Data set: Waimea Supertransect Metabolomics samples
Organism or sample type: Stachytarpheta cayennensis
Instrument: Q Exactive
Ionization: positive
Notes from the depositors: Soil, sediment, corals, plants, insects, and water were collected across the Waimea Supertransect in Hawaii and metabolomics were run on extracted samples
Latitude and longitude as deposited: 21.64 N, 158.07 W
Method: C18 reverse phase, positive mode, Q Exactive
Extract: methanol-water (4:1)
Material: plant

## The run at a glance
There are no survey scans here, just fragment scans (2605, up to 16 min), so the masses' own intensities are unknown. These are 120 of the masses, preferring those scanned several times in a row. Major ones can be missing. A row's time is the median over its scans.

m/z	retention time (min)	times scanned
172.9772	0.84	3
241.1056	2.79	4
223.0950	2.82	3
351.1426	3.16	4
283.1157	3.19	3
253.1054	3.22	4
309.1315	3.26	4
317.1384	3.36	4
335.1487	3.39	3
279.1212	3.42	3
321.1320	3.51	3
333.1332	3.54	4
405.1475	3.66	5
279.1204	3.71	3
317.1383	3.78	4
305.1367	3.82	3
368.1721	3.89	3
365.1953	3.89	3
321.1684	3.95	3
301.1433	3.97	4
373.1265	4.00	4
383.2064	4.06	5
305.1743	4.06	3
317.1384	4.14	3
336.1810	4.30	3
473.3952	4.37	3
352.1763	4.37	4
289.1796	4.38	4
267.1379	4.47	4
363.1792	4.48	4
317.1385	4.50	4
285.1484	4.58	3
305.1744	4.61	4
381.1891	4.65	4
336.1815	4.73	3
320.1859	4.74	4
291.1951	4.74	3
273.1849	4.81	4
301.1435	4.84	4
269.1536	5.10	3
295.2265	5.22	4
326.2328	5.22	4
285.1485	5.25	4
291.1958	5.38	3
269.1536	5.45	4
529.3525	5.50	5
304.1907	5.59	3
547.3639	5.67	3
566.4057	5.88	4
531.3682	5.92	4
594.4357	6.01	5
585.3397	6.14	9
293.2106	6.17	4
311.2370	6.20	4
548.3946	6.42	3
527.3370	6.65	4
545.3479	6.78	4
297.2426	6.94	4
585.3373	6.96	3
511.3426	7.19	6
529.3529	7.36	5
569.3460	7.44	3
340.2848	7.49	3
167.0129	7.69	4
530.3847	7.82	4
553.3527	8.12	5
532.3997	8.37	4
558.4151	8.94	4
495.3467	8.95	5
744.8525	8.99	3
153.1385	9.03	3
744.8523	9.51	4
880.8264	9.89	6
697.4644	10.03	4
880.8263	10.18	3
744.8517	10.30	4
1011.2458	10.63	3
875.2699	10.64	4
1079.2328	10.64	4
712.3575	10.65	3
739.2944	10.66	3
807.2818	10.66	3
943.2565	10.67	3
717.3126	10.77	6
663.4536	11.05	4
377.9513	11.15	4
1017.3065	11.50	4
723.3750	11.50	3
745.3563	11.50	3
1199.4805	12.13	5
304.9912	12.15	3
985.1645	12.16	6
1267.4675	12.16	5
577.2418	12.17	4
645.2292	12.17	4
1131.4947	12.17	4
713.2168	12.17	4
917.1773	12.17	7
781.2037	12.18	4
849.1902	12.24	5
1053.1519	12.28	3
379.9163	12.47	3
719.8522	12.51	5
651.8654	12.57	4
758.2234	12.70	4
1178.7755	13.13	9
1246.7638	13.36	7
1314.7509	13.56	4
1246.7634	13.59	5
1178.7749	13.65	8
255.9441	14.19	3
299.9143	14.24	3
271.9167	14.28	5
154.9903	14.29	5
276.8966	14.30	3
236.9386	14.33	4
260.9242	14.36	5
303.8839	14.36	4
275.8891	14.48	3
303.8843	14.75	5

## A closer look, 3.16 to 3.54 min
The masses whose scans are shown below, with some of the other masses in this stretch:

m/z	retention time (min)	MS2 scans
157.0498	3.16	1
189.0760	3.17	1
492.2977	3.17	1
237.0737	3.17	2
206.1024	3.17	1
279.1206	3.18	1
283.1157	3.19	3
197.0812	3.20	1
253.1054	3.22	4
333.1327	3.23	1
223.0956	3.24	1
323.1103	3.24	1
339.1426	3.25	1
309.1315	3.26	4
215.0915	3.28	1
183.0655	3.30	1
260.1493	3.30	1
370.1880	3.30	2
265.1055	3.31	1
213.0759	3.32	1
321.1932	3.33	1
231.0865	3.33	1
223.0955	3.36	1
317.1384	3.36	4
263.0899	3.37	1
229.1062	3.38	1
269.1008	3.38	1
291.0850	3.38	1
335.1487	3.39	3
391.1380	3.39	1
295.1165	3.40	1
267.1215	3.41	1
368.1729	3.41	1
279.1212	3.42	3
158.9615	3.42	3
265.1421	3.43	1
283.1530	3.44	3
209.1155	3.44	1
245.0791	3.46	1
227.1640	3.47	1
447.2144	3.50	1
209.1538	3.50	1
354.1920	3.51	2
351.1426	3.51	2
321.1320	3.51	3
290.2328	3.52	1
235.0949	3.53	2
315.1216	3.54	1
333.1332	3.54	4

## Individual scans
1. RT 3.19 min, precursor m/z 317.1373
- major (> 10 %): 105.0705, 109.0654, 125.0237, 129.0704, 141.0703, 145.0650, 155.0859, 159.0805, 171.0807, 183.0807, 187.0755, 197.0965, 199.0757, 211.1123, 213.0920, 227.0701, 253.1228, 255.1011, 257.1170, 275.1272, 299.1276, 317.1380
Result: Tentative composition C18H21O5+.
Peak assignments:
317.1380 C18H21O5+ precursor
299.1276 C18H19O4+ (loss of H2O)
275.1272 C16H19O4+ (loss of C2H2O)
257.1170 C16H17O3+ (loss of C2H4O2)
255.1011 C16H15O3+ (loss of C2H6O2)
253.1228 C17H17O2+ (loss of CH2O2 + H2O)
227.0701 C14H11O3+ (loss of C4H10O2)
213.0920 C14H13O2+
211.1123 C15H15O+
199.0757 C13H11O2+
197.0965 C14H13O+
187.0755 C12H11O2+
183.0807 C13H11O+
171.0807 C12H11O+
159.0805 C11H11O+
155.0859 C12H11+
145.0650 C10H9O+
141.0703 C11H9+
129.0704 C10H9+
125.0237 C6H5O3+
109.0654 C7H9O+
105.0705 C8H9+

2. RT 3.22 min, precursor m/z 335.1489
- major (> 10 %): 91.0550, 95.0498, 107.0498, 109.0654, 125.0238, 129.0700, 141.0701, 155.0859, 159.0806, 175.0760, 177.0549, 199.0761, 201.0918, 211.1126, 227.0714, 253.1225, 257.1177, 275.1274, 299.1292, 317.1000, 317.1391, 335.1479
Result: Ion formula C18H23O6+; adduct and structure open.
Chance of each structure for C18H22O6 [M+H]+:
6% C=C(C)C1CC=C2C(=O)OC(CC3CC(=O)C(CC(=O)C1)O3)C2O
6% C=C(C)C#CC12OC1C1OC13CC(OC(C)=O)C(C)(C)OC3C2O
88% something else
Peak assignments:
335.1479 C18H23O6+ precursor
317.1391 C18H21O5+ (loss of H2O)
299.1292 C18H19O4+ (loss of 2 H2O)
275.1274 C16H19O4+ (loss of C2H4O2)
257.1177 C16H17O3+ (loss of C2H6O3)
253.1225 C17H17O2+
211.1126 C15H15O+
201.0918 C13H13O2+
199.0761 C13H11O2+
177.0549 C10H9O3+
175.0760 C11H11O2+
159.0806 C11H11O+
155.0859 C12H11+
141.0701 C11H9+
129.0700 C10H9+
125.0238 C6H5O3+
109.0654 C7H9O+
107.0498 C7H7O+
95.0498 C6H7O+
91.0550 C7H7+

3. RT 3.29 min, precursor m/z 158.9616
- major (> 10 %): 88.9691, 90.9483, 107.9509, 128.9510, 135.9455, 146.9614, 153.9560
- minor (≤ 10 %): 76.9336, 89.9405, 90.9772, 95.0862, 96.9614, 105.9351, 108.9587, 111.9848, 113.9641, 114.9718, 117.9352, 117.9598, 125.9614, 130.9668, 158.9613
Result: Reads as salt cluster ion.

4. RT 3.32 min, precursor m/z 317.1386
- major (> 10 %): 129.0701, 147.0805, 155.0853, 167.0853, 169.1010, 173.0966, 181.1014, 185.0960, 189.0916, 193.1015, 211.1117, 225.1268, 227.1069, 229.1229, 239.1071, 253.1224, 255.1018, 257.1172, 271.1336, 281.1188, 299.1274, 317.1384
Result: Ion formula C18H21O5+; adduct and structure open.
Peak assignments:
317.1384 C18H21O5+ precursor
299.1274 C18H19O4+ (loss of H2O)
281.1188 C18H17O3+ (loss of 2 H2O)
271.1336 C17H19O3+ (loss of CH2O2)
257.1172 C16H17O3+ (loss of C2H4O2)
255.1018 C16H15O3+ (loss of C2H6O2)
253.1224 C17H17O2+ (loss of CH2O2 + H2O)
239.1071 C16H15O2+ (loss of C2H6O3)
229.1229 C15H17O2+ (loss of C3H4O3)
227.1069 C15H15O2+ (loss of C3H6O3)
211.1117 C15H15O+
193.1015 C15H13+
189.0916 C12H13O2+
185.0960 C13H13O+
181.1014 C14H13+
173.0966 C12H13O+
169.1010 C13H13+
167.0853 C13H11+
155.0853 C12H11+
147.0805 C10H11O+
129.0701 C10H9+

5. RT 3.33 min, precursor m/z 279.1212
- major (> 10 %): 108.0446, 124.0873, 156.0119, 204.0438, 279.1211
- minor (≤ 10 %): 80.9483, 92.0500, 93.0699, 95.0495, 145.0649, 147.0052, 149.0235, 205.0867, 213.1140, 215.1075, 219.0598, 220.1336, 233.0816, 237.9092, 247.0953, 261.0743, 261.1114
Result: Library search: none. No confident formula. Losses from the precursor: H2O to 261.1114. Low-mass fragments fit 124.0873 C6H10N3+, 108.0446 C6H6NO+, 95.0495 C6H7O+, 93.0699 C7H9+, 92.0500 C6H6N+.

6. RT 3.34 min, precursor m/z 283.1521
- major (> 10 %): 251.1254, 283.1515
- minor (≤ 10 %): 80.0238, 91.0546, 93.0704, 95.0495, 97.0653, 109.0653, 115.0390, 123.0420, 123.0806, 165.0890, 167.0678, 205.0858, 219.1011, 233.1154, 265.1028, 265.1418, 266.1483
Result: Ion formula C13H24NaO5+; adduct and structure open.
Peak assignments:
283.1515 C13H24NaO5+ precursor
265.1418 C13H22NaO4+ (loss of H2O)
251.1254 C12H20NaO4+ (loss of CH4O)
165.0890 C8H14NaO2+

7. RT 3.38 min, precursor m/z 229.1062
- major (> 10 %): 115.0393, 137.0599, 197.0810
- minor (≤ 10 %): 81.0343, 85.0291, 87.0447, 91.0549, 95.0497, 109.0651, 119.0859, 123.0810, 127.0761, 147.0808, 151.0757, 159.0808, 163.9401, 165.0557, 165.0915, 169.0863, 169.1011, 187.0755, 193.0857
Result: Tentative composition C11H17O5+.
Peak assignments:
197.0810 C10H13O4+ (loss of CH4O)
169.0863 C9H13O3+ (loss of C2H4O2)
165.0557 C9H9O3+
137.0599 C8H9O2+ (loss of C3H8O3)
115.0393 C5H7O3+
109.0651 C7H9O+
87.0447 C4H7O2+

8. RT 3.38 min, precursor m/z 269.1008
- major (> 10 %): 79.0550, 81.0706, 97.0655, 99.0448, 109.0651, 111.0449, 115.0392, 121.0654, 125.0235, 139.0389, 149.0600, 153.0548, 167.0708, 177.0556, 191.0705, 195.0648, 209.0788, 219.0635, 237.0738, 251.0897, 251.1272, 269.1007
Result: Tentative composition C11H18NaO6+.
Peak assignments:
269.1007 C11H18NaO6+ precursor
251.0897 C11H16NaO5+ (loss of H2O)
237.0738 C10H14NaO5+ (loss of CH4O)
209.0788 C9H14NaO4+ (loss of C2H4O2)
195.0648 C10H11O4+
191.0705 C11H11O3+
177.0556 C10H9O3+
167.0708 C9H11O3+
153.0548 C8H9O3+
149.0600 C9H9O2+
139.0389 C7H7O3+
125.0235 C6H5O3+
121.0654 C8H9O+
115.0392 C5H7O3+
111.0449 C6H7O2+
109.0651 C7H9O+
99.0448 C5H7O2+
97.0655 C6H9O+
81.0706 C6H9+
79.0550 C6H7+

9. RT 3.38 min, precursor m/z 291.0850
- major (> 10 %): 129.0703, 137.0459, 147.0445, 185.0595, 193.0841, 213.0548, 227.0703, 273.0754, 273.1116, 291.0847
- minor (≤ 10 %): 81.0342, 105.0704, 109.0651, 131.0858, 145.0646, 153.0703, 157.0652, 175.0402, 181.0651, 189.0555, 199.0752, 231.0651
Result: Ion formula C13H16NaO6+; adduct and structure open. Another ion of the same compound would help confirm this.
Peak assignments:
291.0847 C13H16NaO6+ precursor
231.0651 C13H11O4+
213.0548 C13H9O3+
199.0752 C13H11O2+
193.0841 C9H14NaO3+ (loss of C4H2O3)
189.0555 C11H9O3+
185.0595 C12H9O2+
175.0402 C10H7O3+
157.0652 C11H9O+
153.0703 C12H9+
147.0445 C9H7O2+
145.0646 C10H9O+
131.0858 C10H11+
129.0703 C10H9+
109.0651 C7H9O+
105.0704 C8H9+
81.0342 C5H5O+

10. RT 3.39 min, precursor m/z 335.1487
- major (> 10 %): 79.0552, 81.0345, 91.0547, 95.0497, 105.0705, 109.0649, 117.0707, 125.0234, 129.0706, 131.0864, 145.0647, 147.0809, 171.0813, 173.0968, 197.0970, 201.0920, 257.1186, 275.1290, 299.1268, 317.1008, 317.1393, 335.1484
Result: Ion formula C18H23O6+; adduct and structure open.
Peak assignments:
335.1484 C18H23O6+ precursor
317.1393 C18H21O5+ (loss of H2O)
275.1290 C16H19O4+ (loss of C2H4O2)
257.1186 C16H17O3+ (loss of C2H6O3)
201.0920 C13H13O2+
197.0970 C14H13O+
173.0968 C12H13O+
171.0813 C12H11O+
147.0809 C10H11O+
145.0647 C10H9O+
131.0864 C10H11+
129.0706 C10H9+
125.0234 C6H5O3+
117.0707 C9H9+
109.0649 C7H9O+
105.0705 C8H9+
95.0497 C6H7O+
91.0547 C7H7+
81.0345 C5H5O+
79.0552 C6H7+

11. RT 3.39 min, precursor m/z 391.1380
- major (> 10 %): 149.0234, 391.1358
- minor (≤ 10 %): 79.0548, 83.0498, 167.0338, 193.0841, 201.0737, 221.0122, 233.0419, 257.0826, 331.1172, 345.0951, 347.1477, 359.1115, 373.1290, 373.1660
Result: Tentative composition C18H24NaO8+. This scan alone may not settle the call.
Peak assignments:
391.1358 C18H24NaO8+ precursor
167.0338 C8H7O4+
149.0234 C8H5O3+

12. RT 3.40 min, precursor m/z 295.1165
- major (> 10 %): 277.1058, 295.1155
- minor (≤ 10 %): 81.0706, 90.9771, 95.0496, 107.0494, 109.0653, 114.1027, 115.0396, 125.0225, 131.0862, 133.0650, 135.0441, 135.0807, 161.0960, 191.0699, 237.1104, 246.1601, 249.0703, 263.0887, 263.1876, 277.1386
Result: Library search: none. No confident formula. Losses from the precursor: H2O to 277.1058, C6H10O5 to 133.0650. Low-mass fragments fit 135.0807 C9H11O+, 131.0862 C10H11+, 115.0396 C5H7O3+, 114.1027 C5H12N3+, 109.0653 C7H9O+, 107.0494 C7H7O+, 95.0496 C6H7O+, 81.0706 C6H9+.

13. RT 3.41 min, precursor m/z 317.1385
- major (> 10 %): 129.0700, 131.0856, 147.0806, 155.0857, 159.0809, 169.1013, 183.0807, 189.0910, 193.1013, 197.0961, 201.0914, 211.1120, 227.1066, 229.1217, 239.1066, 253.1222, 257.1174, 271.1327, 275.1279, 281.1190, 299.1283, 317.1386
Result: Ion formula C18H21O5+; adduct and structure open.
Peak assignments:
317.1386 C18H21O5+ precursor
299.1283 C18H19O4+ (loss of H2O)
281.1190 C18H17O3+ (loss of 2 H2O)
275.1279 C16H19O4+ (loss of C2H2O)
271.1327 C17H19O3+ (loss of CH2O2)
257.1174 C16H17O3+ (loss of C2H4O2)
253.1222 C17H17O2+ (loss of CH2O2 + H2O)
239.1066 C16H15O2+ (loss of C2H6O3)
227.1066 C15H15O2+ (loss of C3H6O3)
211.1120 C15H15O+
201.0914 C13H13O2+
197.0961 C14H13O+
193.1013 C15H13+
189.0910 C12H13O2+
183.0807 C13H11O+
169.1013 C13H13+
159.0809 C11H11O+
155.0857 C12H11+
147.0806 C10H11O+
131.0856 C10H11+
129.0700 C10H9+

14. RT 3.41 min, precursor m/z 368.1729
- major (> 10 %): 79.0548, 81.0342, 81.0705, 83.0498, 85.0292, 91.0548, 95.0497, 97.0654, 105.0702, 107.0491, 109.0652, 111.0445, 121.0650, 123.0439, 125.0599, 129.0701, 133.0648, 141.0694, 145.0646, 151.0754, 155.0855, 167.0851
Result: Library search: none. Ranked ion formulas (unconfirmed): C15H30NO7S+ 0.16. Low-mass fragments fit 155.0855 C12H11+, 141.0694 C11H9+, 129.0701 C10H9+, 125.0599 C7H9O2+, 121.0650 C8H9O+, 111.0445 C6H7O2+, 109.0652 C7H9O+, 105.0702 C8H9+, 97.0654 C6H9O+, 95.0497 C6H7O+, 91.0548 C7H7+, 85.0292 C4H5O2+, 83.0498 C5H7O+, 81.0705 C6H9+, 81.0342 C5H5O+, 79.0548 C6H7+.

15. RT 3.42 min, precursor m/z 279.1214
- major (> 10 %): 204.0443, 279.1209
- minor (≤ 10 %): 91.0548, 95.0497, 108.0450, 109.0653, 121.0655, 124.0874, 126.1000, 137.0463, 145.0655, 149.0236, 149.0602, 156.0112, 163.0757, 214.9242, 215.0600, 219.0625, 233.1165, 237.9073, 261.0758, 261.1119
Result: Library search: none. No confident formula. Losses from the precursor: H2O to 261.1119, CH2O2 to 233.1165. Low-mass fragments fit 137.0463 C5H5N4O+, 124.0874 C6H10N3+, 121.0655 C8H9O+, 109.0653 C7H9O+, 108.0450 C6H6NO+, 95.0497 C6H7O+, 91.0548 C7H7+.

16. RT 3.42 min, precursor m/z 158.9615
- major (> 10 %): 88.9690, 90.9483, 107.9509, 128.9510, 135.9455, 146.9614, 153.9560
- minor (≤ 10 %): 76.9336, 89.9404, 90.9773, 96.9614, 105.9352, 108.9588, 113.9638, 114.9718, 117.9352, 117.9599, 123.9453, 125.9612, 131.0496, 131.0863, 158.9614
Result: Reads as salt cluster ion.

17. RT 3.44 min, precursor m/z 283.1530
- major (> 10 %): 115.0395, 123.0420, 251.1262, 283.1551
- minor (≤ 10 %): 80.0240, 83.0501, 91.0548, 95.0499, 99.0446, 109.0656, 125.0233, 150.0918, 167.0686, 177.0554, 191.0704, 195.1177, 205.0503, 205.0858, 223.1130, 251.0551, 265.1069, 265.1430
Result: Tentative composition C15H23O5+. This scan alone may not settle the call. Much of the strong signal is not assigned to this ion.

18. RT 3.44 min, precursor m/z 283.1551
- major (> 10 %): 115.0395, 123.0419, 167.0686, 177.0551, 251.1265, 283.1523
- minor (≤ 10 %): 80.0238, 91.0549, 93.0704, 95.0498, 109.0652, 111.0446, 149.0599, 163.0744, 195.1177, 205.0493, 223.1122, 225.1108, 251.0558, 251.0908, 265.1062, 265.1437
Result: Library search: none. No confident formula. Low-mass fragments fit 115.0395 C5H7O3+, 111.0446 C6H7O2+, 109.0652 C7H9O+, 95.0498 C6H7O+, 93.0704 C7H9+, 91.0549 C7H7+, 80.0238 C3H2N3+.

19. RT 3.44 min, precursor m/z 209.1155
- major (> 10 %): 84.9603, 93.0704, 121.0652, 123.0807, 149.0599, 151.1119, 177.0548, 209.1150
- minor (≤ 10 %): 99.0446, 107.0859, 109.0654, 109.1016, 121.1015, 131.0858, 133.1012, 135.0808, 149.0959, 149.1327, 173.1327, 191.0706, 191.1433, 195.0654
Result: Tentative composition C10H18NaO3+. This spectrum alone may not be enough to confirm it.
Peak assignments:
209.1150 C10H18NaO3+ precursor
151.1119 C10H15O+
149.0959 C10H13O+
135.0808 C9H11O+
133.1012 C10H13+
131.0858 C10H11+
123.0807 C8H11O+
121.1015 C9H13+
121.0652 C8H9O+
109.1016 C8H13+
109.0654 C7H9O+
107.0859 C8H11+
99.0446 C5H7O2+
93.0704 C7H9+

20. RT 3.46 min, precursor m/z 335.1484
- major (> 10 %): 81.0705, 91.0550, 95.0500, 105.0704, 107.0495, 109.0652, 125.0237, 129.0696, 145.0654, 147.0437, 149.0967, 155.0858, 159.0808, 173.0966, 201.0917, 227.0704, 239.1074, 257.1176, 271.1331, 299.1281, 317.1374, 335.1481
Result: C18H23O6+; most likely C18H22O6 as [M+H]+. No structure assigned.
Peak assignments:
335.1481 C18H23O6+ precursor
299.1281 C18H19O4+ (loss of 2 H2O)
271.1331 C17H19O3+ (loss of CH2O2 + H2O)
257.1176 C16H17O3+ (loss of C2H6O3)
239.1074 C16H15O2+
201.0917 C13H13O2+
173.0966 C12H13O+
159.0808 C11H11O+
155.0858 C12H11+
149.0967 C10H13O+
147.0437 C9H7O2+
145.0654 C10H9O+
129.0696 C10H9+
125.0237 C6H5O3+
109.0652 C7H9O+
107.0495 C7H7O+
105.0704 C8H9+
95.0500 C6H7O+
91.0550 C7H7+
81.0705 C6H9+

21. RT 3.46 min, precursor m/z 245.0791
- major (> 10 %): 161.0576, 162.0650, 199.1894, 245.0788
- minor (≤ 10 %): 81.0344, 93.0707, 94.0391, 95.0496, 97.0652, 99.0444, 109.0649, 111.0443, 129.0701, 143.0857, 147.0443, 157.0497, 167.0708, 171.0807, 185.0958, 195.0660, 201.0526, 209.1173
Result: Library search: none. No confident formula. Low-mass fragments fit 143.0857 C11H11+, 129.0701 C10H9+, 111.0443 C6H7O2+, 109.0649 C7H9O+, 99.0444 C5H7O2+, 97.0652 C6H9O+, 95.0496 C6H7O+, 93.0707 C7H9+.

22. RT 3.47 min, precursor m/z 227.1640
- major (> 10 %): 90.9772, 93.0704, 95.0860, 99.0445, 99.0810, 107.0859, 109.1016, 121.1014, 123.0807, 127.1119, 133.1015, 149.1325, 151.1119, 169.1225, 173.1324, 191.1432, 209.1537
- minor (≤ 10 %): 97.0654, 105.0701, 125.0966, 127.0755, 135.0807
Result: Ion formula C13H23O3+; adduct and structure open.
Peak assignments:
209.1537 C13H21O2+ (loss of H2O)
191.1432 C13H19O+ (loss of 2 H2O)
173.1324 C13H17+ (loss of 3 H2O)
169.1225 C10H17O2+ (loss of C3H6O)
151.1119 C10H15O+ (loss of C3H8O2)
149.1325 C11H17+ (loss of C2H6O3)
133.1015 C10H13+
127.1119 C8H15O+
127.0755 C7H11O2+
125.0966 C8H13O+
123.0807 C8H11O+
121.1014 C9H13+
109.1016 C8H13+
107.0859 C8H11+
105.0701 C8H9+
99.0810 C6H11O+
99.0445 C5H7O2+
97.0654 C6H9O+
95.0860 C7H11+
93.0704 C7H9+

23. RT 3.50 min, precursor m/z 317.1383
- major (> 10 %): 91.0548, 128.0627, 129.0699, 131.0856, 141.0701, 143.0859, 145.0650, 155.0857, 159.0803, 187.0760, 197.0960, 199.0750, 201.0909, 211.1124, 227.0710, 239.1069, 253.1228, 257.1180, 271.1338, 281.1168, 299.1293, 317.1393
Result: Elutes with scan 20, and the two masses fit one molecule, C18H22O6, as [M+H]+ there and [M+H-H2O]+ here. So this ion is probably C18H21O5+.
Peak assignments:
317.1393 C18H21O5+ precursor
299.1293 C18H19O4+ (loss of H2O)
281.1168 C18H17O3+ (loss of 2 H2O)
271.1338 C17H19O3+ (loss of CH2O2)
257.1180 C16H17O3+ (loss of C2H4O2)
253.1228 C17H17O2+ (loss of CH2O2 + H2O)
239.1069 C16H15O2+ (loss of C2H6O3)
227.0710 C14H11O3+ (loss of C4H10O2)
211.1124 C15H15O+
201.0909 C13H13O2+
199.0750 C13H11O2+
197.0960 C14H13O+
187.0760 C12H11O2+
159.0803 C11H11O+
155.0857 C12H11+
145.0650 C10H9O+
143.0859 C11H11+
141.0701 C11H9+
131.0856 C10H11+
129.0699 C10H9+
128.0627 C10H8+•
91.0548 C7H7+

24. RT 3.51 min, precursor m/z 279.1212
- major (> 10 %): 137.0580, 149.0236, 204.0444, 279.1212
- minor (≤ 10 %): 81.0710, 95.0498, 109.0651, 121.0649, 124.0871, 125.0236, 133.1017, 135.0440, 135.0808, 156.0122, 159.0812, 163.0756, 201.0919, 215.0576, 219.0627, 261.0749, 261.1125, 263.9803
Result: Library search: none. No confident formula. Low-mass fragments fit 135.0808 C9H11O+, 133.1017 C10H13+, 125.0236 C6H5O3+, 124.0871 C6H10N3+, 121.0649 C8H9O+, 109.0651 C7H9O+, 95.0498 C6H7O+.

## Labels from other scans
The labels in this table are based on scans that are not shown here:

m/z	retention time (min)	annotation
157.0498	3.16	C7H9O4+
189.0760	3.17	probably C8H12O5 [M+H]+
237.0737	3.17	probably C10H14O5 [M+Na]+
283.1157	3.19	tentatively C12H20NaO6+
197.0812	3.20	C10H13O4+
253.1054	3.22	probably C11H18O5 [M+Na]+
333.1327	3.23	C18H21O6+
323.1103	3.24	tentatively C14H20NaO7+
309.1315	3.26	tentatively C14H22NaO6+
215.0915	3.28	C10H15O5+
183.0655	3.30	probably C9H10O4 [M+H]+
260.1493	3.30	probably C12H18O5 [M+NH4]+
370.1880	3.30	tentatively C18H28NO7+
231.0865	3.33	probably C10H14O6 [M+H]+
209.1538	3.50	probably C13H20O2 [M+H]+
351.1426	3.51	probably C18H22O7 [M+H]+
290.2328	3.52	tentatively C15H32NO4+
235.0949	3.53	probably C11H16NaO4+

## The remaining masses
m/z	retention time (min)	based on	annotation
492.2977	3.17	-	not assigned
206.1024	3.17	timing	probably [M+NH4]+ of the molecule that gives 189.0760 (C8H12O5)
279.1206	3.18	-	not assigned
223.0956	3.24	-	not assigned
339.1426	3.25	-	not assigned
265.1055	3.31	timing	probably [M+Na]+ of the molecule that gives 260.1493 (C12H18O5)
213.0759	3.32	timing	probably [M+H-H2O]+ of the molecule that gives 231.0865 (C10H14O6)
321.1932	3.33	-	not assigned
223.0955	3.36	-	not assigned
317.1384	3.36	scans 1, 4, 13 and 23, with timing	probably [M+H-H2O]+ of the molecule that gives 335.1487 (C18H22O6)
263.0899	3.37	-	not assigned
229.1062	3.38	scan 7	tentatively C11H17O5+
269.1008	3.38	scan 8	tentatively C11H18NaO6+
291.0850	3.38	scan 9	probably C13H16NaO6+
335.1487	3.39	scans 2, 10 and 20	probably C18H22O6 [M+H]+
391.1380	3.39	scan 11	tentatively C18H24NaO8+
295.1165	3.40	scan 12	not assigned
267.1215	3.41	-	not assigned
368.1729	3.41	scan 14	not assigned
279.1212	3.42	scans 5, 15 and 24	not assigned
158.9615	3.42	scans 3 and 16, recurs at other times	probably a salt cluster ion (perhaps background, or a peak's tail)
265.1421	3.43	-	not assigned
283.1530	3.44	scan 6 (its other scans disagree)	C13H24NaO5+
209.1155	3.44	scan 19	tentatively C10H18NaO3+
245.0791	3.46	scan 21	not assigned
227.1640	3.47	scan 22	C13H23O3+
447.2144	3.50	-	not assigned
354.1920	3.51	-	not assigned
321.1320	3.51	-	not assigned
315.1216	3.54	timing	probably [M+H-2H2O]+ of the molecule that gives 351.1426 (C18H22O7)
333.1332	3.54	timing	probably [M+H-H2O]+ of the molecule that gives 351.1426 (C18H22O7)

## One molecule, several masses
- At 3.17 min, 2 masses probably come from one molecule, C8H12O5: 189.0760 [M+H]+ and 206.1024 [M+NH4]+.
- At 3.30 min, 2 masses probably come from one molecule, C12H18O5: 260.1493 [M+NH4]+ and 265.1055 [M+Na]+.
- At 3.33 min, 2 masses probably come from one molecule, C10H14O6: 231.0865 [M+H]+ and 213.0759 [M+H-H2O]+.
- At 3.39 min, 2 masses probably come from one molecule, C18H22O6: 335.1487 [M+H]+ and 317.1384 [M+H-H2O]+.
- At 3.51 min, 3 masses probably come from one molecule, C18H22O7: 351.1426 [M+H]+, 333.1332 [M+H-H2O]+ and 315.1216 [M+H-2H2O]+.